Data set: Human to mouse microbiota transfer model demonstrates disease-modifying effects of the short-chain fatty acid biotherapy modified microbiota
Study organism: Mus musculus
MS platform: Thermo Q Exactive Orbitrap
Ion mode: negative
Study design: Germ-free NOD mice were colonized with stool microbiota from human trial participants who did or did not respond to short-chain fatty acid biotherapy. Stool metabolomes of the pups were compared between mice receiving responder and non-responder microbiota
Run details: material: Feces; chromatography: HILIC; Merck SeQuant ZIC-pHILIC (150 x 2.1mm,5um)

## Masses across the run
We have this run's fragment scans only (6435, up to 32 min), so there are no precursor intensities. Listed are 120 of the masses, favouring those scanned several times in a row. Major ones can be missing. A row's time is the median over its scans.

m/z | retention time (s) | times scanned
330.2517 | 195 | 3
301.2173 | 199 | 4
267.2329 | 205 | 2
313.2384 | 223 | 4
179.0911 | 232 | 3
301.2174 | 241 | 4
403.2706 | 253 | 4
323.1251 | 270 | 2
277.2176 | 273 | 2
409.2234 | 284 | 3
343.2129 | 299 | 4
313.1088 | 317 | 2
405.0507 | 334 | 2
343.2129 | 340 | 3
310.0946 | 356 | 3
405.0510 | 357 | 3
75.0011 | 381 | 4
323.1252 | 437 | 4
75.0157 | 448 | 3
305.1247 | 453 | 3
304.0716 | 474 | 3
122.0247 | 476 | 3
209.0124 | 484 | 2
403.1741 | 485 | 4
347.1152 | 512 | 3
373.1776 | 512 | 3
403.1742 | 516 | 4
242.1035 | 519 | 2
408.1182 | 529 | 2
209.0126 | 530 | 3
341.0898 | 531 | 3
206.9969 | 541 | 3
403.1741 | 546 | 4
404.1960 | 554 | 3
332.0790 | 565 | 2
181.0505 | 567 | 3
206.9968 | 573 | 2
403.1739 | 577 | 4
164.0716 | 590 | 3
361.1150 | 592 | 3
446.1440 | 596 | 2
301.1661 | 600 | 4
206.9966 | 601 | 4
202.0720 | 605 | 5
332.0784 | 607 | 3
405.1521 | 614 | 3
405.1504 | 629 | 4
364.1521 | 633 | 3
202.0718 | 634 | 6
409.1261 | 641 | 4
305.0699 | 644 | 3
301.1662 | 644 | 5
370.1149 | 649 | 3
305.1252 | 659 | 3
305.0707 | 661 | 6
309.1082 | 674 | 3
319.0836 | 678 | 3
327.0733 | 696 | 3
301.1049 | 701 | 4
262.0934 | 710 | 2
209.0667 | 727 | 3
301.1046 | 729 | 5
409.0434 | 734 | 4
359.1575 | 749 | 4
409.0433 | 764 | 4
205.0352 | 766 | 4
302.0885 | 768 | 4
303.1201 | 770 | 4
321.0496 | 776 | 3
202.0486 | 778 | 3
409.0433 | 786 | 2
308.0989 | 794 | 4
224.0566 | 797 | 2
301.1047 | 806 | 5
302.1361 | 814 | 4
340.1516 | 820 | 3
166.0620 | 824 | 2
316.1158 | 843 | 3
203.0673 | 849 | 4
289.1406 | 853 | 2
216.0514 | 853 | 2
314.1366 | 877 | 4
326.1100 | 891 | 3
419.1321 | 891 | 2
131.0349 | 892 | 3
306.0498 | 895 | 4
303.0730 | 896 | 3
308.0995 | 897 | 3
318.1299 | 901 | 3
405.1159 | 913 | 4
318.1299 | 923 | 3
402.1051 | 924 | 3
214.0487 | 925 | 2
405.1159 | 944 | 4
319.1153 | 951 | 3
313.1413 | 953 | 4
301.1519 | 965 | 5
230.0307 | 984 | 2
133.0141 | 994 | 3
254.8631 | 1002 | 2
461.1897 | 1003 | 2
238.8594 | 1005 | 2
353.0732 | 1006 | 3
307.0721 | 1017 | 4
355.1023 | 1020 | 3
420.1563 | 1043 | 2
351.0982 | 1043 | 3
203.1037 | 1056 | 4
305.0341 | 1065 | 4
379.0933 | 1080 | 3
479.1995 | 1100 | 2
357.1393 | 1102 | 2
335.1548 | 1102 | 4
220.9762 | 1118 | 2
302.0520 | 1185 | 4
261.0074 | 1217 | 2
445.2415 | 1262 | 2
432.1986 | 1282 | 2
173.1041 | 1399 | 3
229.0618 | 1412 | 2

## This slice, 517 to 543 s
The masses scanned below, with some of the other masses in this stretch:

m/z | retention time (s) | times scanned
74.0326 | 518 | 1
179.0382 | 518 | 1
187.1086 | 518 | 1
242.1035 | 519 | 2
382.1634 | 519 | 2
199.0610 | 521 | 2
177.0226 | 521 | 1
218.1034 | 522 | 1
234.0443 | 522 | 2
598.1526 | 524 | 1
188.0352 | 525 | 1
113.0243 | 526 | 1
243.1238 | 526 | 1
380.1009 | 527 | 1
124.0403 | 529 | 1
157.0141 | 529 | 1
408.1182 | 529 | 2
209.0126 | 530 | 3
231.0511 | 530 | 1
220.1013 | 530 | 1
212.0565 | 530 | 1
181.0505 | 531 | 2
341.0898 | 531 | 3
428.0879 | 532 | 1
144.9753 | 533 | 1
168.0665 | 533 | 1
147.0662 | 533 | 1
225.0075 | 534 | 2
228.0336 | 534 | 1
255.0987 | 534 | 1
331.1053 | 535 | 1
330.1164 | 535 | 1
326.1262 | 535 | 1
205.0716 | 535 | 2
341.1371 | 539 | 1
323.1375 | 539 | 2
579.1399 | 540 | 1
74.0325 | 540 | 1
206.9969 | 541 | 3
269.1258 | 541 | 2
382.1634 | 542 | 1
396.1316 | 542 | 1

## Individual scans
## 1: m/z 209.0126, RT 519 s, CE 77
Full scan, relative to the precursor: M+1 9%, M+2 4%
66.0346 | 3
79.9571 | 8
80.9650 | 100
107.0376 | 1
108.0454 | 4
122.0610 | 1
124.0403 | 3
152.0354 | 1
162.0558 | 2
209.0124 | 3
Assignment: Ion C6H9O6S-, likely [M-H]- of C6H10O6S; structure open. (p = 0.99).
Annotated peaks: 209.0124 C6H9O6S- precursor; 80.9650 HO3S-

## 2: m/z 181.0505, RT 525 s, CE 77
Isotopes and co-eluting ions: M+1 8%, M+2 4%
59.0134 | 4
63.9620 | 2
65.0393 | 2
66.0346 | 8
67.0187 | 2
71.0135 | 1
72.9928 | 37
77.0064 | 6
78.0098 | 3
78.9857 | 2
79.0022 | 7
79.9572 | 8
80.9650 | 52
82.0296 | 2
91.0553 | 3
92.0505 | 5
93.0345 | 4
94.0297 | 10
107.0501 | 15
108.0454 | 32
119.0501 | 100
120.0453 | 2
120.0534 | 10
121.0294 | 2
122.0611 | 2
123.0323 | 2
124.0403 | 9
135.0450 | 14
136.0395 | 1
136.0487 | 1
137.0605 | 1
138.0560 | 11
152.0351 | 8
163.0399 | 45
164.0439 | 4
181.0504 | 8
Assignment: Composition C9H9O4-; not identified further. (p = 1.00).
Annotated peaks: 181.0504 C9H9O4- precursor; 163.0399 C9H7O3- (loss of H2O); 135.0450 C8H7O2- (loss of CH2O2); 119.0501 C8H7O- (loss of CH2O3); 107.0501 C7H7O- (loss of C2H2O3); 93.0345 C6H5O- (loss of C3H4O3); 72.9928 C2HO3-

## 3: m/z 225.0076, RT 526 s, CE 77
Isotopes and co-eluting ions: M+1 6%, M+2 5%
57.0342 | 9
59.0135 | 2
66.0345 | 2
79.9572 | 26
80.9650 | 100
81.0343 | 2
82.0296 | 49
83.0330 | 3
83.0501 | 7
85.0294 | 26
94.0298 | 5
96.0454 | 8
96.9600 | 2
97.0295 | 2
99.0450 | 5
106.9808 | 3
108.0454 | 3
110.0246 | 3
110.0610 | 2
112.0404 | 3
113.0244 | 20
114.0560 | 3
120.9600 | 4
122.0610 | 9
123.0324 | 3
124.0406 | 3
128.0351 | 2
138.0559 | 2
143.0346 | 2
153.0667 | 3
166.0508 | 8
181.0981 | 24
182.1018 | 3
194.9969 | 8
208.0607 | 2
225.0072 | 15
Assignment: Ion C6H9O7S-, likely [M-H]- of C6H10O7S; structure open. (p = 0.95).
Annotated peaks: 225.0072 C6H9O7S- precursor; 194.9969 C5H7O6S- (loss of CH2O); 113.0244 C5H5O3-; 99.0450 C5H7O2-; 85.0294 C4H5O2-; 83.0501 C5H7O-; 80.9650 HO3S-; 57.0342 C3H5O-

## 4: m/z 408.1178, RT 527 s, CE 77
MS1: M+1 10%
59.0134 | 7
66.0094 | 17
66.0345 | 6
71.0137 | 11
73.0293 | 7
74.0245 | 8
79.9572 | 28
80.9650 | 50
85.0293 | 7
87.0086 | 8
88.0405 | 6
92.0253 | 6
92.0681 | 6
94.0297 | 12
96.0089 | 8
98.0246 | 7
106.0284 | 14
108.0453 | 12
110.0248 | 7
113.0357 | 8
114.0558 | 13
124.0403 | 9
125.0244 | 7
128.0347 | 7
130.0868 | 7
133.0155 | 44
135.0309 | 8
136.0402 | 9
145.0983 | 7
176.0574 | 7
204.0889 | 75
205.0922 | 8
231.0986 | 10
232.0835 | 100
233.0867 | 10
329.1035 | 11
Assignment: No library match. No formula scored well. By mass alone: 145.0983 C6H13N2O2-, 135.0309 C5H3N4O-, 130.0868 C6H12NO2-, 128.0347 C5H6NO3-, 125.0244 C6H5O3-, 124.0403 C6H6NO2-, 114.0558 C5H8NO2-, 113.0357 C4H5N2O2-, 110.0248 C5H4NO2-, 108.0453 C6H6NO-, 98.0246 C4H4NO2-, 96.0089 C4H2NO2-, 94.0297 C5H4NO-, 92.0253 C4H2N3-, 88.0405 C3H6NO2-, 87.0086 C3H3O3-, 85.0293 C4H5O2-, 74.0245 C2H4NO2-, 73.0293 C3H5O2-, 71.0137 C3H3O2-, 66.0345 C4H4N-, 59.0134 C2H3O2-.

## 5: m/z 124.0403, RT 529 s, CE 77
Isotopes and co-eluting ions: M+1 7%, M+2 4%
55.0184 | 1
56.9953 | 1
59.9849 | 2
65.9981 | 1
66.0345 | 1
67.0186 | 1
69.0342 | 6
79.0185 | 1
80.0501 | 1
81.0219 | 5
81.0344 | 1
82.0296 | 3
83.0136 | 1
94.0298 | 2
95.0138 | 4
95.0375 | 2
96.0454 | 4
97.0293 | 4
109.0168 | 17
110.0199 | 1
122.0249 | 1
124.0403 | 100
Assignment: Composition C6H6NO2-; not identified further. (p = 1.00).
Annotated peaks: 124.0403 C6H6NO2- precursor; 109.0168 C5H3NO2-•; 97.0293 C5H5O2- (loss of HCN); 96.0454 C5H6NO- (loss of CO); 95.0375 C5H5NO-•; 95.0138 C5H3O2- (loss of CH3N); 94.0298 C5H4NO- (loss of CH2O); 83.0136 C4H3O2- (loss of C2H3N); 82.0296 C4H4NO- (loss of C2H2O); 81.0344 C5H5O- (loss of HNCO); 81.0219 C4H3NO-•; 80.0501 C5H6N- (loss of CO2); 69.0342 C4H5O- (loss of C2HNO); 67.0186 C4H3O- (loss of C2H3NO); 66.0345 C4H4N- (loss of C2H2O2); 65.9981 C3NO- (loss of C3H6O)

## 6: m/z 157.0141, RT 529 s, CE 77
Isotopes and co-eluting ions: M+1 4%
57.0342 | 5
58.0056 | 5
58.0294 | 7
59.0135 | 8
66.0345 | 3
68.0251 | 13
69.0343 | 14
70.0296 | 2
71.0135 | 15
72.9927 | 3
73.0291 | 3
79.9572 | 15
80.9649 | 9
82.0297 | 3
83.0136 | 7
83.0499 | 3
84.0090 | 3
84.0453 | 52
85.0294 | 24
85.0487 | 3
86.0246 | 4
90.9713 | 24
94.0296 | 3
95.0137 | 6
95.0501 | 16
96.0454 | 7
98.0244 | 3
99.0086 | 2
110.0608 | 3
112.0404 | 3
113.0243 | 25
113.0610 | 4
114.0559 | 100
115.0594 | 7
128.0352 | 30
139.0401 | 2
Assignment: Composition C6H5O5-; not identified further. Much of the strong signal is not assigned to this ion.

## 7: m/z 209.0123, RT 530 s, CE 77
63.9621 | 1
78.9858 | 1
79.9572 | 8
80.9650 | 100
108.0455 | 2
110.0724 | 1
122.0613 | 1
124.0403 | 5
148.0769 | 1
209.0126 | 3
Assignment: Ion C6H9O6S-, likely [M-H]- of C6H10O6S; structure open. (p = 0.99).
Annotated peaks: 209.0126 C6H9O6S- precursor; 80.9650 HO3S-

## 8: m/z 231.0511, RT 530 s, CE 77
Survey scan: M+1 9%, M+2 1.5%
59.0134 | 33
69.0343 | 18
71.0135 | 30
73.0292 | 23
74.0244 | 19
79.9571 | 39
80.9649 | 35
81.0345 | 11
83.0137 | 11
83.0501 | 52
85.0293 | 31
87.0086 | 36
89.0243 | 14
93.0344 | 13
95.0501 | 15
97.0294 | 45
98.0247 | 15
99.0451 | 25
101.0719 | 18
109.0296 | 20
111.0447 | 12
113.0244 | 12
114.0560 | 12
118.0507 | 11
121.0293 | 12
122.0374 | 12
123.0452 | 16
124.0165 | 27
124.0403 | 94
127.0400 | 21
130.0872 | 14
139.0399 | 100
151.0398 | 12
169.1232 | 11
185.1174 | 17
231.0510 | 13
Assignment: Ion C9H11O7-, likely [M-H]- of C9H12O7; structure open. (p = 0.98).
Annotated peaks: 231.0510 C9H11O7- precursor; 151.0398 C8H7O3- (loss of CH4O4); 139.0399 C7H7O3- (loss of C2H4O4); 127.0400 C6H7O3-; 124.0165 C6H4O3-•; 123.0452 C7H7O2-; 122.0374 C7H6O2-•; 121.0293 C7H5O2-; 113.0244 C5H5O3-; 111.0447 C6H7O2-; 109.0296 C6H5O2-; 99.0451 C5H7O2-; 97.0294 C5H5O2-; 95.0501 C6H7O-; 93.0344 C6H5O-; 89.0243 C3H5O3-; 87.0086 C3H3O3-; 85.0293 C4H5O2-; 83.0501 C5H7O-; 83.0137 C4H3O2-; 81.0345 C5H5O-; 73.0292 C3H5O2-; 71.0135 C3H3O2-; 69.0343 C4H5O-; 59.0134 C2H3O2-

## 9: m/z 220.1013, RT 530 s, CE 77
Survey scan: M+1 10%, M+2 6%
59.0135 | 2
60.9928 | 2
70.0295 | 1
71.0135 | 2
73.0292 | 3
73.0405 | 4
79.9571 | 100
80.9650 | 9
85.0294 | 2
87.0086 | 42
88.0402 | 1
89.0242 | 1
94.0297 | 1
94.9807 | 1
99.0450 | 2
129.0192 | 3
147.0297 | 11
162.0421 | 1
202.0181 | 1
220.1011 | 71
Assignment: Formula C9H19NO3S ([M-H]-), rings plus double bonds: 1. No structure assigned.
Annotated peaks: 220.1011 C9H18NO3S- precursor; 87.0086 C3H3O3-; 80.9650 HO3S-

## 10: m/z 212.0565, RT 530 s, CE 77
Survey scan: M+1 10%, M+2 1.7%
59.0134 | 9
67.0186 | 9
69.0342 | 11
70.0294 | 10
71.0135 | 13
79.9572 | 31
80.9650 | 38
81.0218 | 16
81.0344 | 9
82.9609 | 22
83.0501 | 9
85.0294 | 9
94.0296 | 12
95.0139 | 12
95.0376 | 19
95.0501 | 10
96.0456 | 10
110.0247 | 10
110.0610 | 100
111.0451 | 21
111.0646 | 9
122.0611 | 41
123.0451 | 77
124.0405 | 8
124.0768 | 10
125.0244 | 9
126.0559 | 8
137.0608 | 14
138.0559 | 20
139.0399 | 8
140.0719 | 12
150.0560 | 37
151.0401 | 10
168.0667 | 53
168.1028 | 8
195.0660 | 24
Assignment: Ion C9H10NO5-, likely [M-H]- of C9H11NO5; structure open. (p = 0.92).
Annotated peaks: 168.0667 C8H10NO3- (loss of CO2); 151.0401 C8H7O3- (loss of CH3NO2); 150.0560 C8H8NO2- (loss of CH2O3); 140.0719 C7H10NO2- (loss of C2O3); 139.0399 C7H7O3- (loss of C2H3NO2); 138.0559 C7H8NO2- (loss of C2H2O3); 137.0608 C8H9O2- (loss of CHNO3); 126.0559 C6H8NO2- (loss of C3H2O3); 125.0244 C6H5O3- (loss of C3H5NO2); 124.0768 C7H10NO- (loss of C2O4); 124.0405 C6H6NO2- (loss of C3H4O3); 123.0451 C7H7O2- (loss of C2H3NO3); 122.0611 C7H8NO- (loss of C2H2O4); 111.0451 C6H7O2-; 110.0610 C6H8NO-; 110.0247 C5H4NO2-; 96.0456 C5H6NO-; 95.0501 C6H7O-; 95.0376 C5H5NO-•; 95.0139 C5H3O2-; 94.0296 C5H4NO-; 85.0294 C4H5O2-; 83.0501 C5H7O-; 81.0344 C5H5O-; 81.0218 C4H3NO-•; 71.0135 C3H3O2-; 70.0294 C3H4NO-; 69.0342 C4H5O-; 67.0186 C4H3O-; 59.0134 C2H3O2-

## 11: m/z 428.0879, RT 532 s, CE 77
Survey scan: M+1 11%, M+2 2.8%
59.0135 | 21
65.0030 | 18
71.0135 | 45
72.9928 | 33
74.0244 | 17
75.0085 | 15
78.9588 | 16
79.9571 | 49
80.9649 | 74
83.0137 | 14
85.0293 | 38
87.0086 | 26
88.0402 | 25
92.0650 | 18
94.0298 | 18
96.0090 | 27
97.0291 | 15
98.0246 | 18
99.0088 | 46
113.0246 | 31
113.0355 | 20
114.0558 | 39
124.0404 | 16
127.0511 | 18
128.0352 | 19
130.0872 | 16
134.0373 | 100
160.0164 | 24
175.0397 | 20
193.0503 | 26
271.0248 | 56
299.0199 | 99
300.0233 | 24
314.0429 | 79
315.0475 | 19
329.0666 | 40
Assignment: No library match. No formula scored well. By mass alone: 130.0872 C6H12NO2-, 128.0352 C5H6NO3-, 127.0511 C5H7N2O2-, 124.0404 C6H6NO2-, 114.0558 C5H8NO2-, 113.0355 C4H5N2O2-, 113.0246 C5H5O3-, 99.0088 C4H3O3-, 98.0246 C4H4NO2-, 97.0291 C5H5O2-, 96.0090 C4H2NO2-, 94.0298 C5H4NO-, 88.0402 C3H6NO2-, 87.0086 C3H3O3-, 85.0293 C4H5O2-, 83.0137 C4H3O2-, 75.0085 C2H3O3-, 74.0244 C2H4NO2-, 72.9928 C2HO3-, 71.0135 C3H3O2-, 59.0135 C2H3O2-.

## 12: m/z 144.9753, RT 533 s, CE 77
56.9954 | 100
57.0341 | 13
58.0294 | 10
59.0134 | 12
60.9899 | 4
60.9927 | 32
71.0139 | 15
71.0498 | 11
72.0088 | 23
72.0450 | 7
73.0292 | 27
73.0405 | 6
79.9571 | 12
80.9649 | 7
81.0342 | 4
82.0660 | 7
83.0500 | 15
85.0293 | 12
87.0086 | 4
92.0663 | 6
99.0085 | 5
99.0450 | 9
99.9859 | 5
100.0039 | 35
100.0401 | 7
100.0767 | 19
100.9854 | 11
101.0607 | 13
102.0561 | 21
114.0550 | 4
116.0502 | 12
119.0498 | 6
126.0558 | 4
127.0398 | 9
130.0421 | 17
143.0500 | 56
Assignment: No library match. No formula scored well. Mass differences fit CO2 to 100.9854.

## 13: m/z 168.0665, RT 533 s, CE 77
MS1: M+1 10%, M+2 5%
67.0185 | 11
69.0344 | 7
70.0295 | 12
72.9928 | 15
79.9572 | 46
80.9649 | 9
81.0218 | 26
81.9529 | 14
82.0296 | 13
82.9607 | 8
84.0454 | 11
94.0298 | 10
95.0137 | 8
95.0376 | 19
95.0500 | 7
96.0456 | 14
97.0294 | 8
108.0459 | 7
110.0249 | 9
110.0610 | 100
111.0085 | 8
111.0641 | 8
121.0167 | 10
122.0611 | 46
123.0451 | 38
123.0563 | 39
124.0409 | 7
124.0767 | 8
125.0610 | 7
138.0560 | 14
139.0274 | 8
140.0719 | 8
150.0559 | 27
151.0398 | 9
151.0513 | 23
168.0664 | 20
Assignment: Composition C8H10NO3-; not identified further. (p = 0.99).
Annotated peaks: 168.0664 C8H10NO3- precursor; 151.0398 C8H7O3- (loss of NH3); 150.0559 C8H8NO2- (loss of H2O); 140.0719 C7H10NO2- (loss of CO); 138.0560 C7H8NO2- (loss of CH2O); 125.0610 C7H9O2- (loss of HNCO); 124.0767 C7H10NO- (loss of CO2); 124.0409 C6H6NO2- (loss of C2H4O); 123.0451 C7H7O2- (loss of CH3NO); 122.0611 C7H8NO- (loss of CH2O2); 111.0085 C5H3O3- (loss of C3H7N); 110.0610 C6H8NO- (loss of C2H2O2); 110.0249 C5H4NO2- (loss of C3H6O); 108.0459 C6H6NO- (loss of C2H4O2); 97.0294 C5H5O2- (loss of C3H5NO); 96.0456 C5H6NO- (loss of C3H4O2); 95.0500 C6H7O- (loss of C2H3NO2); 95.0376 C5H5NO-•; 95.0137 C5H3O2- (loss of C3H7NO); 94.0298 C5H4NO- (loss of C3H6O2); 84.0454 C4H6NO- (loss of C4H4O2); 82.0296 C4H4NO- (loss of C4H6O2); 81.0218 C4H3NO-•; 72.9928 C2HO3- (loss of C6H9N); 70.0295 C3H4NO- (loss of C5H6O2); 69.0344 C4H5O- (loss of C4H5NO2); 67.0185 C4H3O-

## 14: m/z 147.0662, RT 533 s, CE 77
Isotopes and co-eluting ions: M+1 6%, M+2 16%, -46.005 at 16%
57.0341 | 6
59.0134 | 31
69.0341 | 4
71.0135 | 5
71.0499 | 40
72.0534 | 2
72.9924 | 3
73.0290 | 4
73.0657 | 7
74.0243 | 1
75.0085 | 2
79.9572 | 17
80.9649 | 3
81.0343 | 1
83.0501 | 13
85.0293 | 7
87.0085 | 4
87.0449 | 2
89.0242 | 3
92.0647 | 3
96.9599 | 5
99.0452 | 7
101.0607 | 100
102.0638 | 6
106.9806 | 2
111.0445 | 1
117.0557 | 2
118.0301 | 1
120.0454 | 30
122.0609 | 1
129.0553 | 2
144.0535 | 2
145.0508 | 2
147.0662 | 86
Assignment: Tentative composition C6H11O4-. This spectrum alone may not be enough to confirm it. (p = 0.84).
Annotated peaks: 147.0662 C6H11O4- precursor; 101.0607 C5H9O2- (loss of CH2O2); 99.0452 C5H7O2- (loss of CH4O2); 85.0293 C4H5O2- (loss of C2H6O2); 83.0501 C5H7O- (loss of CH2O2 + H2O); 73.0657 C4H9O- (loss of C2H2O3); 71.0499 C4H7O- (loss of C2H4O3); 71.0135 C3H3O2- (loss of C3H8O2); 69.0341 C4H5O- (loss of C2H6O3); 59.0134 C2H3O2- (loss of C4H8O2); 57.0341 C3H5O- (loss of C3H6O3)

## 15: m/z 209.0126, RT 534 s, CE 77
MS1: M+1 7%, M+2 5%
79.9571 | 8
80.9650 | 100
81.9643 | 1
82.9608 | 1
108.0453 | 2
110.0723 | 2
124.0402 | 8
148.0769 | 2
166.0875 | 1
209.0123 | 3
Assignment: Ion C6H9O6S-, likely [M-H]- of C6H10O6S; structure open. (p = 0.99).
Annotated peaks: 209.0123 C6H9O6S- precursor; 80.9650 HO3S-

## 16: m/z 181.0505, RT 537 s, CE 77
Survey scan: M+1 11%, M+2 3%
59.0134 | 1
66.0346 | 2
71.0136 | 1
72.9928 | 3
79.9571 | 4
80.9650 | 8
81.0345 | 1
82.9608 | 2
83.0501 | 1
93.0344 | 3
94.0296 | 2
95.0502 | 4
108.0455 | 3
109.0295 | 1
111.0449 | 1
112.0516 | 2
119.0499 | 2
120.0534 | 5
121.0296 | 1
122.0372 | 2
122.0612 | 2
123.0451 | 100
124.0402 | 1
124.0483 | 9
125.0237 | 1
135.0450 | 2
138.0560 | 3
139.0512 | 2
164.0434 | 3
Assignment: Composition C9H9O4-; not identified further. (p = 1.00).
Annotated peaks: 123.0451 C7H7O2- (loss of C2H2O2)

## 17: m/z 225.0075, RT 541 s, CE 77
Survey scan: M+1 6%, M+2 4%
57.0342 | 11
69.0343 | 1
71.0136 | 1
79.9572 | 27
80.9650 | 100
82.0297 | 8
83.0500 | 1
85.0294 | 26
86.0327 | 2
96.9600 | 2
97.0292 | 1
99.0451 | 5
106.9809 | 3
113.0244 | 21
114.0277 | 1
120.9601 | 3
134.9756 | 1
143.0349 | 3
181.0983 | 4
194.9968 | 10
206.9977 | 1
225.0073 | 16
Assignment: Ion C6H9O7S-, likely [M-H]- of C6H10O7S; structure open. (p = 0.99).
Annotated peaks: 225.0073 C6H9O7S- precursor; 194.9968 C5H7O6S- (loss of CH2O); 113.0244 C5H5O3-; 99.0451 C5H7O2-; 85.0294 C4H5O2-; 80.9650 HO3S-; 57.0342 C3H5O-

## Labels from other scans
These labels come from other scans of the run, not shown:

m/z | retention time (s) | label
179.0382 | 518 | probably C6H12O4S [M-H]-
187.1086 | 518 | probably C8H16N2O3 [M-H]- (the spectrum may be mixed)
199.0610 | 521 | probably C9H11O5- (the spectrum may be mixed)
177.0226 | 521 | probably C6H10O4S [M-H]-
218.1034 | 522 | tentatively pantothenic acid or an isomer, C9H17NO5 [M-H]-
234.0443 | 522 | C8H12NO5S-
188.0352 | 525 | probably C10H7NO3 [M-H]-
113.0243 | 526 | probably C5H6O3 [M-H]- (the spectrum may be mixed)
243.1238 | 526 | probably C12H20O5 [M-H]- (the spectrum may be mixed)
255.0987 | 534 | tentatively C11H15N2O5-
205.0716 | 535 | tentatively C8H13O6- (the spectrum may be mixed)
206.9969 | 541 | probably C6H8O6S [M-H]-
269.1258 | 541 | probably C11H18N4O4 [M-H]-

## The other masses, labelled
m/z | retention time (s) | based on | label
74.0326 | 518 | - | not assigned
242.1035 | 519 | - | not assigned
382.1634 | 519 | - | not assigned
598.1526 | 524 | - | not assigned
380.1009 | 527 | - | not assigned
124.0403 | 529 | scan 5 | C6H6NO2-
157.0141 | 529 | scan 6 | probably C6H5O5- (the spectrum may be mixed)
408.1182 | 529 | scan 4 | not assigned
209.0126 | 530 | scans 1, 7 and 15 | probably C6H10O6S [M-H]-
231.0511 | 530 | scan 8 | probably C9H12O7 [M-H]-
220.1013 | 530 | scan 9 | probably C9H19NO3S [M-H]-
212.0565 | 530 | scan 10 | probably C9H11NO5 [M-H]-
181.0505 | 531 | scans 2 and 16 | C9H9O4-
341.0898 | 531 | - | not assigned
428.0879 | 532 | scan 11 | not assigned
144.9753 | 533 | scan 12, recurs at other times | not assigned (perhaps background, or a peak's tail)
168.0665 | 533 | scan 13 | C8H10NO3-
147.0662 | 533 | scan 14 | tentatively C6H11O4-
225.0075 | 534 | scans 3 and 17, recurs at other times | probably C6H10O7S [M-H]- (perhaps background, or a peak's tail)
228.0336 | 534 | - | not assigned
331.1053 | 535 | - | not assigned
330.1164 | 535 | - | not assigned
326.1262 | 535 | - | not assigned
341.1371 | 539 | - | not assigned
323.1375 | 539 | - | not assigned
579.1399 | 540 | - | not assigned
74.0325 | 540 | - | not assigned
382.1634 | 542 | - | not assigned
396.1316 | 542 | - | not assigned